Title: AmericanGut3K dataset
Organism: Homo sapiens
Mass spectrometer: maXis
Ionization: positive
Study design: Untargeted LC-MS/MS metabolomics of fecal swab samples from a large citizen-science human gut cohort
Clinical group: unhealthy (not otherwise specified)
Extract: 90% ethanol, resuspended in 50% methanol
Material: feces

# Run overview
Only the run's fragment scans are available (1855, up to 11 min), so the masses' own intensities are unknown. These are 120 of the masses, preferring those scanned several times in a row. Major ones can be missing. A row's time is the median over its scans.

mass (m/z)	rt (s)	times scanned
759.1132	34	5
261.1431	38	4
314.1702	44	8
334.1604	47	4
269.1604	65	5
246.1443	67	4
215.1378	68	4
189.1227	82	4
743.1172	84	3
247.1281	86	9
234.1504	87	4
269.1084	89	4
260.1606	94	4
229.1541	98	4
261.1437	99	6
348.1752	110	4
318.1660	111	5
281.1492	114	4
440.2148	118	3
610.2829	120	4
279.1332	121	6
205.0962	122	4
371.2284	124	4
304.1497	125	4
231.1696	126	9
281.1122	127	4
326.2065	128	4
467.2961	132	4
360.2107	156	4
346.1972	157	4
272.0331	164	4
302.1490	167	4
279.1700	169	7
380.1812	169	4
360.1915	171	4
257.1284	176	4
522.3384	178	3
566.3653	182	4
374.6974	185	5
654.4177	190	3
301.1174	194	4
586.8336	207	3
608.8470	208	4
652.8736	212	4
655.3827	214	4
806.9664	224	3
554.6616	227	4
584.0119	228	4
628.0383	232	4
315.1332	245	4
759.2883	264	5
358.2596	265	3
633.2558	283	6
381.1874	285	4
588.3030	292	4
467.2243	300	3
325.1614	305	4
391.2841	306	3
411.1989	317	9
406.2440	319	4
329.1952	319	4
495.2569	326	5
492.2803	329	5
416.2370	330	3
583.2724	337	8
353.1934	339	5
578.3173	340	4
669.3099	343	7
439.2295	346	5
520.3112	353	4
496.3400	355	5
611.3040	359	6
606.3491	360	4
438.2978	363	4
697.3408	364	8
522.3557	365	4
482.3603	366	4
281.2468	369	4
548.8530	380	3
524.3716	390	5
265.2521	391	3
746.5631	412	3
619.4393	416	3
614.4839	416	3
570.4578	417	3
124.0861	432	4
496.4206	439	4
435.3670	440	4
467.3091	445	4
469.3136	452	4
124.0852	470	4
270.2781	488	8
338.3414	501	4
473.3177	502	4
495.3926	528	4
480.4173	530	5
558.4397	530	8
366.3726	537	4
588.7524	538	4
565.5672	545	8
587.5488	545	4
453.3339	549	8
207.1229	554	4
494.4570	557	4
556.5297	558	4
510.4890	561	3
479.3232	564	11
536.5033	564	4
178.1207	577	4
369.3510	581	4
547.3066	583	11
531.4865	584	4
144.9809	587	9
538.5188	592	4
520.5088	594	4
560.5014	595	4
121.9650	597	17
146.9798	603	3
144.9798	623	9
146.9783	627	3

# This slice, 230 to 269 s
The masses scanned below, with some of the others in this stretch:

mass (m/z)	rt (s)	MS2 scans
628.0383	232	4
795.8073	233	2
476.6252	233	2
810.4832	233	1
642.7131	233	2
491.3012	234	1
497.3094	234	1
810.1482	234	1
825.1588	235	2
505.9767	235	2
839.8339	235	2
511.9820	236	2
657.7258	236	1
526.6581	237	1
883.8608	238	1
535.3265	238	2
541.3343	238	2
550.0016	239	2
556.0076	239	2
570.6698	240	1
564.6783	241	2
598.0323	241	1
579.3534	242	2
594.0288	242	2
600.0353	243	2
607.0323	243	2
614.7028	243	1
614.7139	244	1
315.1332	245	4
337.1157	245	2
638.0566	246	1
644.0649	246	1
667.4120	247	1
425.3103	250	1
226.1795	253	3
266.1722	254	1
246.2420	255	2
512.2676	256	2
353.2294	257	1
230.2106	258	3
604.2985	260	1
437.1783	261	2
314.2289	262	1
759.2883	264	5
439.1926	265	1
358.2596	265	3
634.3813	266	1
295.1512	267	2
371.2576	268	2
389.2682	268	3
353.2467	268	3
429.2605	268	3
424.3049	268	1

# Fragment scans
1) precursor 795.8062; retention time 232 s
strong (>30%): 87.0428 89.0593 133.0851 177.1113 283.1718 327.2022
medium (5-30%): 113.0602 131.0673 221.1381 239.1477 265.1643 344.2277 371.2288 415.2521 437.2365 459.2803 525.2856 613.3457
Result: By mass alone: 113.0602 C6H9O2+, 89.0593 C4H9O2+, 87.0428 C4H7O2+. Commonly read as 89.0593 (polyethylene glycol unit), though other structures fit. No confident formula. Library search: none.

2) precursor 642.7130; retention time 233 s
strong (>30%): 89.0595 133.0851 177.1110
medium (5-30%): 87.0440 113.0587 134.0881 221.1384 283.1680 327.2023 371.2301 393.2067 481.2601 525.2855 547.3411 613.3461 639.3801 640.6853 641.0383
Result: By mass alone: 89.0595 C4H9O2+, 87.0440 C4H7O2+. Commonly read as 89.0595 (polyethylene glycol unit), though other structures fit. No confident formula. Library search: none.

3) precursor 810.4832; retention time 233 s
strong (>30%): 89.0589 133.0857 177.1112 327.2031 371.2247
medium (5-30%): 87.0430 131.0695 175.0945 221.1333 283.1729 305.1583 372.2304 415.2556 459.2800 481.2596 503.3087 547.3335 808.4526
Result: By mass alone: 133.0857 C6H13O3+, 89.0589 C4H9O2+, 87.0430 C4H7O2+. Commonly read as 133.0857 (polyethylene glycol unit), 89.0589 (polyethylene glycol unit), though other structures fit. No confident formula. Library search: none.

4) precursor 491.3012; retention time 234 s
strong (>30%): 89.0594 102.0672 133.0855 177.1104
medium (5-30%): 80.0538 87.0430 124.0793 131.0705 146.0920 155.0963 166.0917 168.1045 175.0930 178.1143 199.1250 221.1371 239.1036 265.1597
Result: Tentative composition C28H43O7+. A better scan would help confirm this. Confidence 0.76.
Assigned peaks: 131.0705 = C6H11O3+ | 87.0430 = C4H7O2+

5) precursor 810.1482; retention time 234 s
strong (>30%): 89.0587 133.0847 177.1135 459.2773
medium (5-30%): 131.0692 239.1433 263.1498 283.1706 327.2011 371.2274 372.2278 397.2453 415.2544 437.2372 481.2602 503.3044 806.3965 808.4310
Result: By mass alone: 89.0587 C4H9O2+. Commonly read as 89.0587 (polyethylene glycol unit), though other structures fit. No confident formula. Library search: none.

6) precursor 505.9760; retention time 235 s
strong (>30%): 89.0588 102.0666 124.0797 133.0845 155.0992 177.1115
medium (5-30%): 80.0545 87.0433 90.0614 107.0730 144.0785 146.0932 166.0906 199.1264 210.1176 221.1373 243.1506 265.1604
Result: By mass alone: 89.0588 C4H9O2+, 87.0433 C4H7O2+. Commonly read as 89.0588 (polyethylene glycol unit), though other structures fit. No confident formula. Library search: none.

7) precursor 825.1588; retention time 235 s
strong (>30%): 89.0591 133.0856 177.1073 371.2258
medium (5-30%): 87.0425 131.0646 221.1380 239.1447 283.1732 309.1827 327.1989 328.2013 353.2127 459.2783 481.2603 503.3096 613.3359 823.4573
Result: By mass alone: 133.0856 C6H13O3+, 89.0591 C4H9O2+. Commonly read as 133.0856 (polyethylene glycol unit), 89.0591 (polyethylene glycol unit), though other structures fit. No confident formula. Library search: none.

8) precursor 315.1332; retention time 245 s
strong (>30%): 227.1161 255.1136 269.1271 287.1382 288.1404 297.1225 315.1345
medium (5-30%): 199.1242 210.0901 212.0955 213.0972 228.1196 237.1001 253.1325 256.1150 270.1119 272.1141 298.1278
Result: Composition C17H19N2O4+; not identified further. Confidence 1.00.
Assigned peaks: 315.1345 = C17H19N2O4+ precursor | 297.1225 = C17H17N2O3+ (loss of H2O) | 287.1382 = C16H19N2O3+ (loss of CO) | 272.1141 = C15H16N2O3+• | 270.1119 = C16H16NO3+ (loss of CH3NO) | 269.1271 = C16H17N2O2+ (loss of CH2O2) | 253.1325 = C16H17N2O+ (loss of CH2O3) | 237.1001 = C15H13N2O+ (loss of C2H6O3) | 227.1161 = C14H15N2O+ (loss of C3H4O3) | 213.0972 = C10H15NO4+• | 210.0901 = C14H12NO+ (loss of C3H7NO3)

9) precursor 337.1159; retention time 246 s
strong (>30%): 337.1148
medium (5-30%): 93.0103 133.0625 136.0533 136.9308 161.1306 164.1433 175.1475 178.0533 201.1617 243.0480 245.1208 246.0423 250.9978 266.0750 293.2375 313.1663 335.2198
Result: Composition C17H18N2NaO4+; not identified further. This ion alone may not settle the call.

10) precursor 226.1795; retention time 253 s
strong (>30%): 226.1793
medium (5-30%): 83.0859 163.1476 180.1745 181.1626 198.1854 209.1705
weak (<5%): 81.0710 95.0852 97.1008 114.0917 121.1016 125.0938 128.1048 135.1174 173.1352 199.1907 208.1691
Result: Composition C13H24NO2+; not identified further. Confidence 0.99.
Assigned peaks: 226.1793 = C13H24NO2+ precursor | 208.1691 = C13H22NO+ (loss of H2O) | 198.1854 = C12H24NO+ (loss of CO) | 180.1745 = C12H22N+ (loss of CH2O2) | 163.1476 = C12H19+ (loss of CH5NO2) | 121.1016 = C9H13+ (loss of C4H11NO2) | 114.0917 = C6H12NO+ (loss of C7H12O) | 97.1008 = C7H13+ (loss of C6H11NO2) | 95.0852 = C7H11+ (loss of C6H13NO2) | 83.0859 = C6H11+ (loss of C7H13NO2)

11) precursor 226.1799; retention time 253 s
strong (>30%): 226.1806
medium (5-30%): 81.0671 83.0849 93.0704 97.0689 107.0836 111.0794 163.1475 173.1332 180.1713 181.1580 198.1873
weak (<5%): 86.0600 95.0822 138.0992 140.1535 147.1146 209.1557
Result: Composition C13H24NO2+; not identified further.

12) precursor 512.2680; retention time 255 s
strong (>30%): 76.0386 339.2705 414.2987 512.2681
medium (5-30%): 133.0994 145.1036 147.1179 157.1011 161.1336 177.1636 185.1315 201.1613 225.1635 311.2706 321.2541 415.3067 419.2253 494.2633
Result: Tentatively CC(CCC(=O)NCC(=O)O)C1CCC2C3CC=C4CC(OS(=O)(=O)O)CCC4(C)C3CCC12C or a related isomer (C26H41NO7S, [M+H]+). Confidence 0.50.
Chance of each structure: 0.40 CC(CCC(=O)NCC(=O)O)C1CCC2C3CC=C4CC(OS(=O)(=O)O)CCC4(C)C3CCC12C as [M+H]+ | 0.07 CC(CCC(=O)NCC(=O)O)C1CCC2C3C(O)CC4CC(OS(=O)(=O)O)CCC4(C)C3CCC12C as [M+H-H2O]+ | 0.53 other
Assigned peaks: 512.2681 = C26H42NO7S+ precursor | 419.2253 = C24H35O4S+ (loss of C2H7NO3) | 415.3067 = C26H41NO3+• | 414.2987 = C26H40NO3+ (loss of H2O4S) | 339.2705 = C21H39OS+ (loss of C5H3NO6) | 321.2541 = C24H33+ | 311.2706 = C23H35+ | 225.1635 = C17H21+ | 185.1315 = C14H17+ | 177.1636 = C13H21+ | 157.1011 = C12H13+ | 145.1036 = C8H17S+ | 76.0386 = C2H6NO2+

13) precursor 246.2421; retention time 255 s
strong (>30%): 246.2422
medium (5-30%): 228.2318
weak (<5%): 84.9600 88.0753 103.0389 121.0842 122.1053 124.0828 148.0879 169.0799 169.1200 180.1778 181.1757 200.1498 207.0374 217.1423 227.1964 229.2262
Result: Composition C14H32NO2+; not identified further.

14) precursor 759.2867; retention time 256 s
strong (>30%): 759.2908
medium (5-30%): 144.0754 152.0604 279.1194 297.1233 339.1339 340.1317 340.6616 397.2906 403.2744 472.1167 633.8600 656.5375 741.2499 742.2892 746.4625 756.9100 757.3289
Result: By mass alone: 144.0754 C5H10N3O2+. No confident formula. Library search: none.

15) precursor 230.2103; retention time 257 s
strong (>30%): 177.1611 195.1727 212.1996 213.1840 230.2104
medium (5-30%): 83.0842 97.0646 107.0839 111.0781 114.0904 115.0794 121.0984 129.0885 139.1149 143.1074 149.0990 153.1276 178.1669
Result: Tentative composition C13H28NO2+. Confidence 0.85.
Assigned peaks: 230.2104 = C13H28NO2+ precursor | 213.1840 = C13H25O2+ (loss of NH3) | 212.1996 = C13H26NO+ (loss of H2O) | 195.1727 = C13H23O+ (loss of H2O + NH3) | 153.1276 = C10H17O+ | 97.0646 = C6H9O+ | 83.0842 = C6H11+ (loss of C7H17NO2)

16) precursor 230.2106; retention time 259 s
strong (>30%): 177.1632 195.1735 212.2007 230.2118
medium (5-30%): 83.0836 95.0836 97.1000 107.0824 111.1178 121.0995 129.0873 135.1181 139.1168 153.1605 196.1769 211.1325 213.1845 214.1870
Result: Tentative composition C13H28NO2+. A better scan would help confirm this. Confidence 0.84.
Assigned peaks: 230.2118 = C13H28NO2+ precursor | 213.1845 = C13H25O2+ (loss of NH3) | 212.2007 = C13H26NO+ (loss of H2O) | 195.1735 = C13H23O+ (loss of H2O + NH3) | 177.1632 = C13H21+ (loss of 2 H2O + NH3) | 97.1000 = C7H13+ (loss of C6H15NO2)

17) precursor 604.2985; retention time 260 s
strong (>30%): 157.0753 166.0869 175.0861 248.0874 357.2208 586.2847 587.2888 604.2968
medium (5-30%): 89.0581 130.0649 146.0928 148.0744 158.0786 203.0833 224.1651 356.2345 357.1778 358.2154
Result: Neutral losses: H2O to 586.2847. By mass alone: 157.0753 C10H9N2+, 130.0649 C9H8N+. Commonly read as 130.0649 (indole methylene), though other structures fit. No confident formula. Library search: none.

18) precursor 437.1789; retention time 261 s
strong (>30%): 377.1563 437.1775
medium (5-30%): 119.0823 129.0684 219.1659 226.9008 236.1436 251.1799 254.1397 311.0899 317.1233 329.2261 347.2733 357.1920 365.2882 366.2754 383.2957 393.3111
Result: Tentative composition C20H30NaO9+. A better scan would help confirm this.

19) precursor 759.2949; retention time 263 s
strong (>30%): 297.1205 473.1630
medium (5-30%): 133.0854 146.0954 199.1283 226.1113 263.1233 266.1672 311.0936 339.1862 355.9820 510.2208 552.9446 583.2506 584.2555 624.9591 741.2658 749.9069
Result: By mass alone: 146.0954 C10H12N+. No confident formula. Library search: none.

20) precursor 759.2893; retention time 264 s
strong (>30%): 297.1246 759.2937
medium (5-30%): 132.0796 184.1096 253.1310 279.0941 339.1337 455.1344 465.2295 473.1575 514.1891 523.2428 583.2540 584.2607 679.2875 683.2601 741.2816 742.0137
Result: Neutral losses: C6H8O6 to 583.2540. Tentative formulas, best first: C38H45F2N2O12+, score 0.88; C44H43N2O10+, score 0.12. The first would be C38H44F2N2O12 as [M+H]+. Under C38H45F2N2O12+: assigned product ions: 741.2816 C38H43F2N2O11+, 279.0941 C14H13F2N2O2+, 132.0796 C9H10N+. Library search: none.

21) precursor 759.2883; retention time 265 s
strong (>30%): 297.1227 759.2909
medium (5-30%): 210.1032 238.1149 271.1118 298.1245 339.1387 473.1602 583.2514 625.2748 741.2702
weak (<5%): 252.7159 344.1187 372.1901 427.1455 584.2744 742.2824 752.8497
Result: Neutral losses: C6H8O6 to 583.2514. Tentative formulas, best first: C42H44N2NaO10+, score 0.14. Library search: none.

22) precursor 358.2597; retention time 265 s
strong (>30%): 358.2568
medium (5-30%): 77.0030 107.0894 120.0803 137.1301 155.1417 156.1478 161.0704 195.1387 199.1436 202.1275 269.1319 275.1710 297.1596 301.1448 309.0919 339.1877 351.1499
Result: By mass alone: 156.1478 C8H18N3+, 120.0803 C8H10N+. Commonly read as 120.0803 (phenylalanine immonium), though other structures fit. No confident formula. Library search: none.

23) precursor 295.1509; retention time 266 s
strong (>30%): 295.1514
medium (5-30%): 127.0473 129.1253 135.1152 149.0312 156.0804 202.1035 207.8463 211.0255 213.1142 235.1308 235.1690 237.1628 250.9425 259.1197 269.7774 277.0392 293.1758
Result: Tentative composition C14H24NaO5+. A better scan would help confirm this.

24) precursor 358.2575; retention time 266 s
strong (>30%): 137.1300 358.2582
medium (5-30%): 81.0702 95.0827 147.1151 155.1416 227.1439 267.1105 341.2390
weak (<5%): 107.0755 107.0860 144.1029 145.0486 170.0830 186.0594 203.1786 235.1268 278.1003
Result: By mass alone: 107.0860 C8H11+, 81.0702 C6H9+. No confident formula. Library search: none.

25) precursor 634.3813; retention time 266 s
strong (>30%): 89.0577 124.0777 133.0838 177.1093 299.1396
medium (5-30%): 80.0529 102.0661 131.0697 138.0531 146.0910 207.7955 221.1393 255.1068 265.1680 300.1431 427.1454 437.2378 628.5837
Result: By mass alone: 146.0910 C5H12N3O2+. No confident formula. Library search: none.

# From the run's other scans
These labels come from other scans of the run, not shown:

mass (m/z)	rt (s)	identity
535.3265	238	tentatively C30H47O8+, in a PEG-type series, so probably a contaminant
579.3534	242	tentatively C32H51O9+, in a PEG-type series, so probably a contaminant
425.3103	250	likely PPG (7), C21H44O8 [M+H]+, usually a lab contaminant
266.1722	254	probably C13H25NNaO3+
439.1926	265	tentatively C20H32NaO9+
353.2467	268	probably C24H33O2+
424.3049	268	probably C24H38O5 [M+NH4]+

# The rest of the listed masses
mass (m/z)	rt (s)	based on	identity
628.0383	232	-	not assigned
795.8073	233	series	likely an ethoxylated polymer, one of a series with steps of C2H4O
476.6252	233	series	likely an ethoxylated polymer, one of a series with steps of C2H4O
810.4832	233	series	likely an ethoxylated polymer, one of a series with steps of C2H4O
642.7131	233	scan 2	not assigned
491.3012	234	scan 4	tentatively C28H43O7+, in a PEG-type series, so probably a contaminant
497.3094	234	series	likely an ethoxylated polymer, one of a series with steps of C2H4O
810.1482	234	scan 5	not assigned
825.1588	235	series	likely an ethoxylated polymer, one of a series with steps of C2H4O
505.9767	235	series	likely an ethoxylated polymer, one of a series with steps of C2H4O
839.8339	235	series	likely an ethoxylated polymer, one of a series with steps of C2H4O
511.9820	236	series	likely an ethoxylated polymer, one of a series with steps of C2H4O
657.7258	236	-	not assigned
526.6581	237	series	likely an ethoxylated polymer, one of a series with steps of C2H4O
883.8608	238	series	likely an ethoxylated polymer, one of a series with steps of C2H4O
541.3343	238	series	likely an ethoxylated polymer, one of a series with steps of C2H4O
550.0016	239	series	likely an ethoxylated polymer, one of a series with steps of C2H4O
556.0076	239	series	likely an ethoxylated polymer, one of a series with steps of C2H4O
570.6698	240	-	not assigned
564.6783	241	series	likely an ethoxylated polymer, one of a series with steps of C2H4O
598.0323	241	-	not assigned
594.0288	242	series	likely an ethoxylated polymer, one of a series with steps of C2H4O
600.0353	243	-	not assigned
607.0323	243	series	likely an ethoxylated polymer, one of a series with steps of C2H4O
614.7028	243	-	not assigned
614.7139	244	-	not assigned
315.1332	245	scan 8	C17H19N2O4+
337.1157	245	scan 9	probably C17H18N2NaO4+
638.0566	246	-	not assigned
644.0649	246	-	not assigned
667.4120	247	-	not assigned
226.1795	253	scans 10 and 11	C13H24NO2+
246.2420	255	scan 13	probably C14H32NO2+
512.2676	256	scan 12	tentatively CC(CCC(=O)NCC(=O)O)C1CCC2C3CC=C4CC(OS(=O)(=O)O)CCC4(C)C3CCC12C or an isomer, C26H41NO7S [M+H]+
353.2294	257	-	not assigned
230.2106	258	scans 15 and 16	tentatively C13H28NO2+
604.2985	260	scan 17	not assigned
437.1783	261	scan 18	tentatively C20H30NaO9+
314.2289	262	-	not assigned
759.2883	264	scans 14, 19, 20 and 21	not assigned
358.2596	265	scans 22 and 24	not assigned
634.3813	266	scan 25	not assigned
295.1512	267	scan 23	tentatively C14H24NaO5+
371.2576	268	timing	probably [M+H-2H2O]+ of the molecule that gives 424.3049 (C24H38O5)
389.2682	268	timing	probably [M+H-H2O]+ of the molecule that gives 424.3049 (C24H38O5)
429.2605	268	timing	probably [M+Na]+ of the molecule that gives 424.3049 (C24H38O5)

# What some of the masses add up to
- At 268 s, 4 masses probably come from one molecule, C24H38O5: 424.3049 [M+NH4]+, 429.2605 [M+Na]+, 389.2682 [M+H-H2O]+ and 371.2576 [M+H-2H2O]+.